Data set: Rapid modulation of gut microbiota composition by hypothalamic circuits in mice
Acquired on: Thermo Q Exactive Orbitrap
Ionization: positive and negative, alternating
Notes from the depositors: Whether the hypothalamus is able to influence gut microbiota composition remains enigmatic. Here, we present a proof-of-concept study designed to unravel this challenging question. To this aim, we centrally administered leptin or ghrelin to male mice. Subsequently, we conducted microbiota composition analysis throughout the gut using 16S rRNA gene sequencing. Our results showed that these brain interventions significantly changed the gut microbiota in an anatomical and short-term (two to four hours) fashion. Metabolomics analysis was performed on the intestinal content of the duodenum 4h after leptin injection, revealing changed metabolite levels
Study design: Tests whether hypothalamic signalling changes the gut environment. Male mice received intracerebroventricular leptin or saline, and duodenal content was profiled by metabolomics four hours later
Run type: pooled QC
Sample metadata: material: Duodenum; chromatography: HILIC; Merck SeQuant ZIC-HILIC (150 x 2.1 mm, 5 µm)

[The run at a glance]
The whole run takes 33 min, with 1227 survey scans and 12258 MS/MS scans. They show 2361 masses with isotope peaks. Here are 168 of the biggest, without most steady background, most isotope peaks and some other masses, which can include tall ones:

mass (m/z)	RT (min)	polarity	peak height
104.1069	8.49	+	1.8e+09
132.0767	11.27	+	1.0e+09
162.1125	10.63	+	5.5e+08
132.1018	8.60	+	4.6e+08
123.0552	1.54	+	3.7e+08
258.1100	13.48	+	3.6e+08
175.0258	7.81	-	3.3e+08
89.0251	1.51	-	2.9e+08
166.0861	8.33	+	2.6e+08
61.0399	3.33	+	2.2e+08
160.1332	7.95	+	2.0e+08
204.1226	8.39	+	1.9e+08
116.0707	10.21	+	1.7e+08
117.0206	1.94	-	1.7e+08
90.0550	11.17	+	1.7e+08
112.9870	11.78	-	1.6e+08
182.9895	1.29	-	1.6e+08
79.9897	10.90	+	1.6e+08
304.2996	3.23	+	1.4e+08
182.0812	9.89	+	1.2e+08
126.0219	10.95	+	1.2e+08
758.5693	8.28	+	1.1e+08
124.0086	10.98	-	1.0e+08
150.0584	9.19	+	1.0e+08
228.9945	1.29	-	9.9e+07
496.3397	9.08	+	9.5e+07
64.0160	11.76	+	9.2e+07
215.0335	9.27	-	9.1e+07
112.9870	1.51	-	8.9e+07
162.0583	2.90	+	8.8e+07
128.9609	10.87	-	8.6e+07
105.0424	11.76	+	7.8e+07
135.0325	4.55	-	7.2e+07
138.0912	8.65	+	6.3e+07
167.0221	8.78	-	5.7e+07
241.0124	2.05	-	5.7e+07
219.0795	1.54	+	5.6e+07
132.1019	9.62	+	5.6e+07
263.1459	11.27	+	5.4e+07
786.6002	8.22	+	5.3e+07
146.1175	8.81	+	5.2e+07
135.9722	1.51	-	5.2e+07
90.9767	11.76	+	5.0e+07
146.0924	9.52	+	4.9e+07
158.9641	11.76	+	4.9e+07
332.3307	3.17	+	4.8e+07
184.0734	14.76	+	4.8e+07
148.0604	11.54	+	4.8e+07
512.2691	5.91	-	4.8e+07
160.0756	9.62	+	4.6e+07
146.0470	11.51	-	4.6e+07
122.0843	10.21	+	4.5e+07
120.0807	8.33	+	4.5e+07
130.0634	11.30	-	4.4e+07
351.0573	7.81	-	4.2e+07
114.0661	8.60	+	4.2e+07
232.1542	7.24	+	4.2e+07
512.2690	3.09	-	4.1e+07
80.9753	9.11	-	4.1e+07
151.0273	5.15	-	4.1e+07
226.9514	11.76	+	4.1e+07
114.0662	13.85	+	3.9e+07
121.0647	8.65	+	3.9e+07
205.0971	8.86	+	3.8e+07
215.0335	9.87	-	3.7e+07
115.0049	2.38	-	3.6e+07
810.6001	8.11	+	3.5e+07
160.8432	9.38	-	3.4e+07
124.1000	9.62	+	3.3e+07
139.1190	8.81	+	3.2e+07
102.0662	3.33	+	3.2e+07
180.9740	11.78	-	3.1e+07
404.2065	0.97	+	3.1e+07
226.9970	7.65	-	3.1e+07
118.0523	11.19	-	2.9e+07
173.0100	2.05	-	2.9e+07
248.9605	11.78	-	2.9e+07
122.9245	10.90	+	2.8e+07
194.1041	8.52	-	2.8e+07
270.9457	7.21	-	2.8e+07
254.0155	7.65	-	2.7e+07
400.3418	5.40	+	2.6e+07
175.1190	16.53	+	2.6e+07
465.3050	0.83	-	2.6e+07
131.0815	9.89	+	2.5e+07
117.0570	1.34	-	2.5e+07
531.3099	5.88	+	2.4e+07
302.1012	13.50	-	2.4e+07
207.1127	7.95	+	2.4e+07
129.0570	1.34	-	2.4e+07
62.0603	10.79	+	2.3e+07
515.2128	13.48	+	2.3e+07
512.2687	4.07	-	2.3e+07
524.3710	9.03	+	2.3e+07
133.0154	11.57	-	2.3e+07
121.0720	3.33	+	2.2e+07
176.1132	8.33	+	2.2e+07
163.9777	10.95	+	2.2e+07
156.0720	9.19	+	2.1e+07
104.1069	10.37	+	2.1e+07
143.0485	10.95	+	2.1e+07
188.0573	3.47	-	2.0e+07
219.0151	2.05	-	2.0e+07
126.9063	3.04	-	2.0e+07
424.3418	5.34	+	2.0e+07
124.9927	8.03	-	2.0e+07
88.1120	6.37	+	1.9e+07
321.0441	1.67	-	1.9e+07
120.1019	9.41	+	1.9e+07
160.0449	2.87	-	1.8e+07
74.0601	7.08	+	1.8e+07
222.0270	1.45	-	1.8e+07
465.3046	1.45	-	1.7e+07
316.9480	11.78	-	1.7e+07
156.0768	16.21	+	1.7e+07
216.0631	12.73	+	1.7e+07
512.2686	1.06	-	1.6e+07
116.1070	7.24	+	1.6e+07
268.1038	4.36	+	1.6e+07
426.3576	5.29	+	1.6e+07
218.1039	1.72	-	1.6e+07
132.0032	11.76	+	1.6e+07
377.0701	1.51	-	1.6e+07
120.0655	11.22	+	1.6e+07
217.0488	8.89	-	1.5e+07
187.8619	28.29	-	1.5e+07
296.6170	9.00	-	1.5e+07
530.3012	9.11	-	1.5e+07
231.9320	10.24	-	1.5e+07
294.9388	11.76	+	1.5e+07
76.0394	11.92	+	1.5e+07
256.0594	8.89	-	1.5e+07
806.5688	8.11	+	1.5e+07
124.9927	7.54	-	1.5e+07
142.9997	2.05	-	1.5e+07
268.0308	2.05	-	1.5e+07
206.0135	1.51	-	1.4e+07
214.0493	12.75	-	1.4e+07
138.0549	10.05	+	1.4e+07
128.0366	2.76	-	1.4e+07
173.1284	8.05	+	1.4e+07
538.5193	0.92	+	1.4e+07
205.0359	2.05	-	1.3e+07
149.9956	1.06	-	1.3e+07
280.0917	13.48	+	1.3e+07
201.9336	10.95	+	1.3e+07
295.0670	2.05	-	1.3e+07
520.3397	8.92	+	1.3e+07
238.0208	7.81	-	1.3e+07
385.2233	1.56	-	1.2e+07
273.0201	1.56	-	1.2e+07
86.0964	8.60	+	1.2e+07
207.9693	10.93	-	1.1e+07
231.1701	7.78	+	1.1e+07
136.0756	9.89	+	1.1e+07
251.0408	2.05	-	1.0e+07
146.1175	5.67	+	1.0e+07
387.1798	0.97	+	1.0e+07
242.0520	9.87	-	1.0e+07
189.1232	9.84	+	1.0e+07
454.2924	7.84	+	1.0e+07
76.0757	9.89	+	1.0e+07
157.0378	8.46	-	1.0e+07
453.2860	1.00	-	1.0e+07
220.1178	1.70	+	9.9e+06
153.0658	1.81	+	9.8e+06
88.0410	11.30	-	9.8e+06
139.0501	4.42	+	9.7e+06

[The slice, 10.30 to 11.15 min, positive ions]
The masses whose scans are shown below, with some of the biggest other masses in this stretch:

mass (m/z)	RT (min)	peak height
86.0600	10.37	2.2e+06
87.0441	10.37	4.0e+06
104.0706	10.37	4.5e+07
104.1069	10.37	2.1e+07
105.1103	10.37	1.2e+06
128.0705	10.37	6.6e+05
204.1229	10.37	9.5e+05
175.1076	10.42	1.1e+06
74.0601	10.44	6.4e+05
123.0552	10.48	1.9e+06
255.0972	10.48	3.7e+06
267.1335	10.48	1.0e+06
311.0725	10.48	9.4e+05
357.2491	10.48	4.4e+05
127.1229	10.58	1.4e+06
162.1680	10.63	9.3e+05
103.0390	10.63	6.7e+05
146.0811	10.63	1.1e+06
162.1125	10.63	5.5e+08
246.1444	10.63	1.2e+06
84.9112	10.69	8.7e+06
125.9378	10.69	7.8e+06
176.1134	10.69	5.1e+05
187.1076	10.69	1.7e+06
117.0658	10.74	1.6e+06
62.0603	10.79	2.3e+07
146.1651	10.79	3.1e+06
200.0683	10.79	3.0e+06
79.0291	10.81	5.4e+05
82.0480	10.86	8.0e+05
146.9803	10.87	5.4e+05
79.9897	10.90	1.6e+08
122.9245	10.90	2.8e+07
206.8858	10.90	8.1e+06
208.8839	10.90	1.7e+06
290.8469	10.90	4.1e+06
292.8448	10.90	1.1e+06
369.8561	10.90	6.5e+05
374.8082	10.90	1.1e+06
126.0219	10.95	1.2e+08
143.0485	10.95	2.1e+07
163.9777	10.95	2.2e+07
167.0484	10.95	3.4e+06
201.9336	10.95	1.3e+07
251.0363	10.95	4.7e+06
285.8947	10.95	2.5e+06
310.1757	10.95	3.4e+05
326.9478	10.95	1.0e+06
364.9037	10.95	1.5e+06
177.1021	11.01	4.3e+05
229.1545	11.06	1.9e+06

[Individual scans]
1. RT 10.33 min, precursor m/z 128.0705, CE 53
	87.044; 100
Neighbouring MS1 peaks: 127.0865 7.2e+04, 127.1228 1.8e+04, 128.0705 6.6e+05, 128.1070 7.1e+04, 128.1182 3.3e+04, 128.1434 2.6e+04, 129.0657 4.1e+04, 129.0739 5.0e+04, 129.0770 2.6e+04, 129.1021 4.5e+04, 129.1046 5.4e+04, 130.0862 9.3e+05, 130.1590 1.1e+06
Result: The ion is C6H10NO2+. Confidence 1.00.
Peak formulas, by exact mass: 87.044 C4H7O2+ (loss of C2H3N)

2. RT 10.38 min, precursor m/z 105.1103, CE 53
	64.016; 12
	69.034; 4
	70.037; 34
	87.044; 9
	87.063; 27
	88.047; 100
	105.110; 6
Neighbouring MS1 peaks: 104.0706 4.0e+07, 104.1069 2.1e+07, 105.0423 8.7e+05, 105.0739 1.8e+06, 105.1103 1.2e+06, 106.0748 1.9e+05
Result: The ion is C5H14NO+. What was isolated is the M+1 isotope of that ion. The spectrum may be mixed.

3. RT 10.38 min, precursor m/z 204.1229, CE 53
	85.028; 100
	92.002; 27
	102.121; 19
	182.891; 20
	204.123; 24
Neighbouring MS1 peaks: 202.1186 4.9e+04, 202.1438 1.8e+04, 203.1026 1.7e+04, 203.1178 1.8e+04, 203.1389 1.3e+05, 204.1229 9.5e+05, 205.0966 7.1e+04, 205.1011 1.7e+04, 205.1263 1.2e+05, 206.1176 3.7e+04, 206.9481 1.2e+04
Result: The ion is C9H18NO4+. Confidence 0.92.
Peak formulas, by exact mass: 204.123 C9H18NO4+ precursor | 85.028 C4H5O2+

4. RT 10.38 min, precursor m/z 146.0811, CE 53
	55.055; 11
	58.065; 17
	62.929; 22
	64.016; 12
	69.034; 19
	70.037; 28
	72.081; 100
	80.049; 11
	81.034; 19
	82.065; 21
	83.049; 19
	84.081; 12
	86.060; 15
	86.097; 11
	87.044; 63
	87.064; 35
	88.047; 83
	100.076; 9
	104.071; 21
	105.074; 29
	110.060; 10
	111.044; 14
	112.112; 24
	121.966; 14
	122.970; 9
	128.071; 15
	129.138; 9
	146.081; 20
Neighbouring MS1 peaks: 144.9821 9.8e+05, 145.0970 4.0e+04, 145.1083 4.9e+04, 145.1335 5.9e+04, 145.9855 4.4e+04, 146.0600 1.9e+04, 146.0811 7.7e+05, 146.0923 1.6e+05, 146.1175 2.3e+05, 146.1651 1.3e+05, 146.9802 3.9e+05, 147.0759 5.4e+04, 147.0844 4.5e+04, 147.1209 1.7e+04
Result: The ion is C6H12NO3+. Confidence 0.99.
Peak formulas, by exact mass: 146.081 C6H12NO3+ precursor | 128.071 C6H10NO2+ (loss of H2O) | 111.044 C6H7O2+ (loss of H2O + NH3) | 110.060 C6H8NO+ (loss of 2 H2O) | 104.071 C4H10NO2+ (loss of C2H2O) | 100.076 C5H10NO+ (loss of CH2O2) | 87.044 C4H7O2+ (loss of C2H5NO) | 86.060 C4H8NO+ (loss of C2H4O2) | 84.081 C5H10N+ (loss of CH2O3) | 83.049 C5H7O+ (loss of CH5NO2) | 82.065 C5H8N+ (loss of CH2O2 + H2O) | 81.034 C5H5O+ | 80.049 C5H6N+ | 72.081 C4H10N+ (loss of C2H2O3) | 69.034 C4H5O+ (loss of C2H7NO2) | 58.065 C3H8N+ (loss of C3H4O3) | 55.055 C4H7+ (loss of C2H5NO3)

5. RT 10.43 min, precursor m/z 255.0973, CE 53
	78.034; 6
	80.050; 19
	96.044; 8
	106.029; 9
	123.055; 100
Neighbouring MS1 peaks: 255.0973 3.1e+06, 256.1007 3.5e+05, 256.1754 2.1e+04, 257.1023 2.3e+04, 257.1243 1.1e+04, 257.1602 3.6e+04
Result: Putatively Nicotinamide riboside (C11H15N2O5, [M]+): NC(=O)c1ccc[n+](C2OC(CO)C(O)C2O)c1. Compound class: Organic oxygen compounds > Organooxygen compounds.
Peak formulas, by exact mass: 123.055 C6H7N2O+ | 106.029 C6H4NO+ | 96.044 C5H6NO+ | 80.050 C5H6N+ | 78.034 C5H4N+

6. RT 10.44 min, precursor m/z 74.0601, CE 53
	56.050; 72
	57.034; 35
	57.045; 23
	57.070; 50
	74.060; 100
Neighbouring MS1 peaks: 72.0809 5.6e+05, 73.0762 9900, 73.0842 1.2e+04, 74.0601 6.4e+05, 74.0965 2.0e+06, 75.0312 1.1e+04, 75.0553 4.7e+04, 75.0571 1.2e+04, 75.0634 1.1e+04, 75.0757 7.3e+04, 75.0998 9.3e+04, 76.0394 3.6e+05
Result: Likely formula C3H7NO ([M+H]+, ion C3H8NO+). Confidence 0.90. The spectrum may be mixed.
Peak formulas, by exact mass: 74.060 C3H8NO+ precursor | 57.034 C3H5O+ (loss of NH3) | 56.050 C3H6N+ (loss of H2O)
Structure candidates for C3H7NO [M+H]+, most likely first: Aminoacetone, CC(=O)CN 0.42 | Acetone oxime, CC(C)=NO 0.06 | N-Methylacetamide, CNC(C)=O 0.03 | 3-Aminopropanal, NCCC=O 0.03 | other 0.46

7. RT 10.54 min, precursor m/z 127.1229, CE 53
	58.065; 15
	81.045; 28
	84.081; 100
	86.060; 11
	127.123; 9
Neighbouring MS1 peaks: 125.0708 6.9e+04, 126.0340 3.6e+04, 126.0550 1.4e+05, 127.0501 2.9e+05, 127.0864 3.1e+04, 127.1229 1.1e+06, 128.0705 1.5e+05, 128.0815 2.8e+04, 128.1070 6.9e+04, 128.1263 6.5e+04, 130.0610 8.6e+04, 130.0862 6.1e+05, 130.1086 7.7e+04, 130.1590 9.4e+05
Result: Likely formula C7H14N2 ([M+H]+, ion C7H15N2+). Confidence 0.72.
Peak formulas, by exact mass: 127.123 C7H15N2+ precursor | 84.081 C5H10N+ (loss of C2H5N) | 58.065 C3H8N+ (loss of C4H7N)

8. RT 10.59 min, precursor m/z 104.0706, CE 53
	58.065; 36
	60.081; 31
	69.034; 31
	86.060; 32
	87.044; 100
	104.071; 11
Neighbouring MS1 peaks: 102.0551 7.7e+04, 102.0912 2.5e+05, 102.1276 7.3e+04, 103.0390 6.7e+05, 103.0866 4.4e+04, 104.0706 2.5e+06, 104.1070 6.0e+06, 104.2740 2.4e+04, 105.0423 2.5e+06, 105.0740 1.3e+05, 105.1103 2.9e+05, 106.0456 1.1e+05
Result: [M+H]+, C4H9NO2, NCCCC(=O)O, gamma-Aminobutyric acid [level 2] Ambiguous: 3-aminoisobutanoic acid (CC(CN)C(=O)O) fits too. (Organic acids and derivatives / Carboxylic acids and derivatives).
Peak formulas, by exact mass: 104.071 C4H10NO2+ precursor | 87.044 C4H7O2+ (loss of NH3) | 86.060 C4H8NO+ (loss of H2O) | 69.034 C4H5O+ (loss of H2O + NH3) | 60.081 C3H10N+ (loss of CO2)

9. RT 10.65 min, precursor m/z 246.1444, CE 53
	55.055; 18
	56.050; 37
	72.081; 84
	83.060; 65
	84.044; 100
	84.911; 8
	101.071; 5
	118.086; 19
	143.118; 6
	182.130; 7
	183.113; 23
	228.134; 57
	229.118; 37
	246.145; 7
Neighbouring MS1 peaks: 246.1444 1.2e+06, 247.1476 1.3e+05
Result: Likely formula C10H19N3O4 ([M+H]+, ion C10H20N3O4+). Confidence 0.98. Likely class: Carboxylic acids and derivatives.
Peak formulas, by exact mass: 246.145 C10H20N3O4+ precursor | 229.118 C10H17N2O4+ (loss of NH3) | 228.134 C10H18N3O3+ (loss of H2O) | 183.113 C9H15N2O2+ (loss of CH5NO2) | 182.130 C9H16N3O+ (loss of CH2O2 + H2O) | 143.118 C7H15N2O+ | 118.086 C5H12NO2+ | 101.071 C4H9N2O+ | 84.044 C4H6NO+ | 83.060 C4H7N2+ | 72.081 C4H10N+ | 56.050 C3H6N+ | 55.055 C4H7+
Structure candidates for C10H19N3O4 [M+H]+, most likely first: Glutaminyl-Valine, CC(C)C(NC(=O)C(N)CCC(N)=O)C(=O)O 0.45 | other 0.55

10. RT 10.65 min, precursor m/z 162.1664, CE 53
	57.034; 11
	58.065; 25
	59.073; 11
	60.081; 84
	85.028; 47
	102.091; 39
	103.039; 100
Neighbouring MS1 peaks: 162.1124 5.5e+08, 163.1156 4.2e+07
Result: No confident match or formula. The spectrum may be mixed.

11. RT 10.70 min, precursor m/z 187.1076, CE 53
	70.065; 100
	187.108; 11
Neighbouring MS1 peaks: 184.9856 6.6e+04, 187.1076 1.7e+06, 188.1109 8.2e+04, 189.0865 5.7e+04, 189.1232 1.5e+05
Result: Likely formula C8H14N2O3 ([M+H]+, ion C8H15N2O3+). Confidence 0.99.
Peak formulas, by exact mass: 187.108 C8H15N2O3+ precursor | 70.065 C4H8N+
Structure candidates for C8H14N2O3 [M+H]+, most likely first: H-pro-ala-oh, CC(NC(=O)C1CCCN1)C(=O)O 0.12 | other 0.88

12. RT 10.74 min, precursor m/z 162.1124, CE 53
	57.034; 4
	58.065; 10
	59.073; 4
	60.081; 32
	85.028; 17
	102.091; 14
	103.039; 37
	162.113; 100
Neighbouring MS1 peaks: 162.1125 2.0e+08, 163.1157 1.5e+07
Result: The ion is C7H16NO3+. Confidence 1.00. Likely class: Organonitrogen compounds.
Peak formulas, by exact mass: 162.113 C7H16NO3+ precursor | 103.039 C4H7O3+ (loss of C3H9N) | 102.091 C5H12NO+ (loss of C2H4O2) | 85.028 C4H5O2+ | 60.081 C3H10N+ | 58.065 C3H8N+ | 57.034 C3H5O+

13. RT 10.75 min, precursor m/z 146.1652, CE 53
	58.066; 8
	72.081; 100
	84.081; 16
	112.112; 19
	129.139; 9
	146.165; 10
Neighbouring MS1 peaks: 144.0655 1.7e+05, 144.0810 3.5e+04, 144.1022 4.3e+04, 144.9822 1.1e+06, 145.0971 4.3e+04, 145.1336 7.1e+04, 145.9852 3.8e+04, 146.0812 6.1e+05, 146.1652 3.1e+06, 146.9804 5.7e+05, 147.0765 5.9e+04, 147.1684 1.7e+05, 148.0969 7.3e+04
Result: spermidine, C7H19N3, [M+H]+, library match (level 2). SMILES NCCCNCCCCN. (Organic nitrogen compounds > Organonitrogen compounds).
Peak formulas, by exact mass: 146.165 C7H20N3+ precursor | 129.139 C7H17N2+ (loss of NH3) | 72.081 C4H10N+ (*CCCCN) | 58.066 C3H8N+ (loss of C4H12N2)

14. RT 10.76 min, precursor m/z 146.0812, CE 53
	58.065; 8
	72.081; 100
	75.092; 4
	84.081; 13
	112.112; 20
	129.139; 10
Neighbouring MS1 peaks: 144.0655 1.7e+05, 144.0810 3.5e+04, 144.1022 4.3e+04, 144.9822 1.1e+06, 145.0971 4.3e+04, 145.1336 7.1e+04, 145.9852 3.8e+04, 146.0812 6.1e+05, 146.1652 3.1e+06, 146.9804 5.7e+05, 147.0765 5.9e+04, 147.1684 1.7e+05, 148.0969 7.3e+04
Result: Likely formula C6H11NO3 ([M+H]+, ion C6H12NO3+). Confidence 0.97. Likely class: Carboxylic acids and derivatives.
Peak formulas, by exact mass: 84.081 C5H10N+ (loss of CH2O3) | 72.081 C4H10N+ (loss of C2H2O3) | 58.065 C3H8N+ (loss of C3H4O3)

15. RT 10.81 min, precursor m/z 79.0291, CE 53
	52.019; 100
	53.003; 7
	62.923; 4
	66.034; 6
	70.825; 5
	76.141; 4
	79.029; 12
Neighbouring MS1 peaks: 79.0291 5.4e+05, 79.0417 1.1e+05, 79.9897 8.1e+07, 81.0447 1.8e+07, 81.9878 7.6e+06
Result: Likely formula C4H2N2 ([M+H]+, ion C4H3N2+). Confidence 0.88.
Peak formulas, by exact mass: 79.029 C4H3N2+ precursor | 52.019 C3H2N+ (loss of HCN)

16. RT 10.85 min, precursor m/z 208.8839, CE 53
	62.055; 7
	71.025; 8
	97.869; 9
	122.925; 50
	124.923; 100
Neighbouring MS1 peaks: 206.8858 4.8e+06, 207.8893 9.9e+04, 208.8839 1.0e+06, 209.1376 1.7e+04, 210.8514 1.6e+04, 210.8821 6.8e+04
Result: Likely inorganic or metal-containing ion. Confidence 0.65.

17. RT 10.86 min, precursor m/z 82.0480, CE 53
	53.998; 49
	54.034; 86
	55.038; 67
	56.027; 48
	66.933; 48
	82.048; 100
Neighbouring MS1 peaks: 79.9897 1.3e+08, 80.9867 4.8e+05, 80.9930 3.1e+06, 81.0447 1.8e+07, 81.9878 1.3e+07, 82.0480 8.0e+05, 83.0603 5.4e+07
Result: The ion is C4H5N2+. What was isolated is the M+1 isotope of that ion. The spectrum may be mixed.

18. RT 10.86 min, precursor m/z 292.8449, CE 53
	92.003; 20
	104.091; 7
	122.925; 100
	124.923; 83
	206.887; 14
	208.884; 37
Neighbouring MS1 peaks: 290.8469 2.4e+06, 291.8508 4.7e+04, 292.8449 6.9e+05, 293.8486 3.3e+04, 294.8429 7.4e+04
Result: Likely inorganic or metal-containing ion. Confidence 0.80.

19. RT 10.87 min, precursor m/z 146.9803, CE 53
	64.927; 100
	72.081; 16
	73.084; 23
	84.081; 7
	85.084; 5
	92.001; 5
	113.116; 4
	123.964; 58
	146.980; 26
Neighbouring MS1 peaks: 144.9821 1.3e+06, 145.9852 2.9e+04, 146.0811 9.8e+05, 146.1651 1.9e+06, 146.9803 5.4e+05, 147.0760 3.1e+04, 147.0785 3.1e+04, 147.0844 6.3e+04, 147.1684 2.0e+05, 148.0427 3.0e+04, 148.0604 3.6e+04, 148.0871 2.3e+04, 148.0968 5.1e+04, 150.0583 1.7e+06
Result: Likely inorganic or metal-containing ion. Confidence 0.80.

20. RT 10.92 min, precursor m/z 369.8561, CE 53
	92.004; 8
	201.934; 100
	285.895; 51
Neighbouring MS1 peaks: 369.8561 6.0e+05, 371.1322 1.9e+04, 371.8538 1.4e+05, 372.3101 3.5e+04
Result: Likely inorganic or metal-containing ion. Confidence 0.80.

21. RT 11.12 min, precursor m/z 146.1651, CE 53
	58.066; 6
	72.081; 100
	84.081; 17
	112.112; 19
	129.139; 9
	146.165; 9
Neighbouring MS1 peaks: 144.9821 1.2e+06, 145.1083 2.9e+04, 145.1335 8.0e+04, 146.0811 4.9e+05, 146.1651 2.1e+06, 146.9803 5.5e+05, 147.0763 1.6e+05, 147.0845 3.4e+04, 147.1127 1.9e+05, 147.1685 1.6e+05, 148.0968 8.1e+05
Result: spermidine, C7H19N3, [M+H]+, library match (level 2). SMILES NCCCCNCCCN. (Organic nitrogen compounds > Organonitrogen compounds).
Peak formulas, by exact mass: 146.165 C7H20N3+ precursor | 129.139 C7H17N2+ (loss of NH3) | 72.081 C4H10N+ (*CCCCN) | 58.066 C3H8N+ (loss of C4H12N2)

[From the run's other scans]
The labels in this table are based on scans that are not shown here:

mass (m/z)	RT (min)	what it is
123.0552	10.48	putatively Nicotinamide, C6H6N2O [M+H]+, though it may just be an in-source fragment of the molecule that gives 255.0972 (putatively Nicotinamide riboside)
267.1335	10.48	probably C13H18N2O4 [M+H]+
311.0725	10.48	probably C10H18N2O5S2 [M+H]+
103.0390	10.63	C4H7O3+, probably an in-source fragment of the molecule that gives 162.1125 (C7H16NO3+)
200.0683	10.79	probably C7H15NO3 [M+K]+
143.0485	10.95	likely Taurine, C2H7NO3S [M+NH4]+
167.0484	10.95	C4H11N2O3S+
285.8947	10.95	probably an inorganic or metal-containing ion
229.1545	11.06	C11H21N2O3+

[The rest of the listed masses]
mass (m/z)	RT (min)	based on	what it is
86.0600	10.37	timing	probably [M+H-H2O]+ of the molecule that gives 104.0706 (putatively gamma-Aminobutyric acid or an isomer)
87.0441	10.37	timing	probably [M+H-NH3]+ of the molecule that gives 104.0706 (putatively gamma-Aminobutyric acid or an isomer)
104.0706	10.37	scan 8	putatively gamma-Aminobutyric acid or an isomer, C4H9NO2 [M+H]+
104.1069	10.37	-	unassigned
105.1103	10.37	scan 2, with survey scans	probably an isotope peak of 104.1069
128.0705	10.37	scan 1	C6H10NO2+
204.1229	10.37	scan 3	C9H18NO4+
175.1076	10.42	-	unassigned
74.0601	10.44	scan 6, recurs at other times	probably C3H7NO [M+H]+ (the spectrum may be mixed) (perhaps background, or a peak's tail)
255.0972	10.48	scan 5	putatively Nicotinamide riboside, C11H15N2O5 [M]+
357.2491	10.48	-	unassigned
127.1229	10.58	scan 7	probably C7H14N2 [M+H]+
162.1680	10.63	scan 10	unassigned
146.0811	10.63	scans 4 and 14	probably C6H11NO3 [M+H]+
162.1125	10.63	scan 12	C7H16NO3+
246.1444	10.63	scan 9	probably C10H19N3O4 [M+H]+
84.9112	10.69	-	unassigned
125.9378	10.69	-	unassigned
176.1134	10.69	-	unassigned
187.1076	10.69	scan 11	probably C8H14N2O3 [M+H]+
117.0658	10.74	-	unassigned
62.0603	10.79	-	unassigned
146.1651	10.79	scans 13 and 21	putatively spermidine, C7H19N3 [M+H]+
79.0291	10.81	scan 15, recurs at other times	probably C4H2N2 [M+H]+ (perhaps background, or a peak's tail)
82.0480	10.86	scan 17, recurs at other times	perhaps an isotope peak of C4H5N2+ (perhaps background, or a peak's tail)
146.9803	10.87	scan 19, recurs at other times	probably an inorganic or metal-containing ion (perhaps background, or a peak's tail)
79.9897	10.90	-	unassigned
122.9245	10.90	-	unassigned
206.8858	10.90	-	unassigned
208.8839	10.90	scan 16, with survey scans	probably an isotope peak of 206.8858
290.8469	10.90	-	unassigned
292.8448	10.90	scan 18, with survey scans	probably an isotope peak of 290.8469
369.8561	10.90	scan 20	probably an inorganic or metal-containing ion
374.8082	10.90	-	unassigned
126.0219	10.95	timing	probably [M+H]+ of the molecule that gives 143.0485 (likely Taurine)
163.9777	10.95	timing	probably [M+K]+ of the molecule that gives 143.0485 (likely Taurine)
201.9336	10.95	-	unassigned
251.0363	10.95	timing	probably [2M+H]+ of the molecule that gives 143.0485 (likely Taurine)
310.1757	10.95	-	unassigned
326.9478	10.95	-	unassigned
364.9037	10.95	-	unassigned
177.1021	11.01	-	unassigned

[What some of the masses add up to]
- At 10.37 min, 3 masses probably come from one molecule, putatively gamma-Aminobutyric acid or an isomer (C4H9NO2): 104.0706 [M+H]+, 86.0600 [M+H-H2O]+ and 87.0441 [M+H-NH3]+.
- At 10.95 min, 4 masses probably come from one molecule, likely Taurine (C2H7NO3S): 143.0485 [M+NH4]+, 126.0219 [M+H]+, 163.9777 [M+K]+ and 251.0363 [2M+H]+.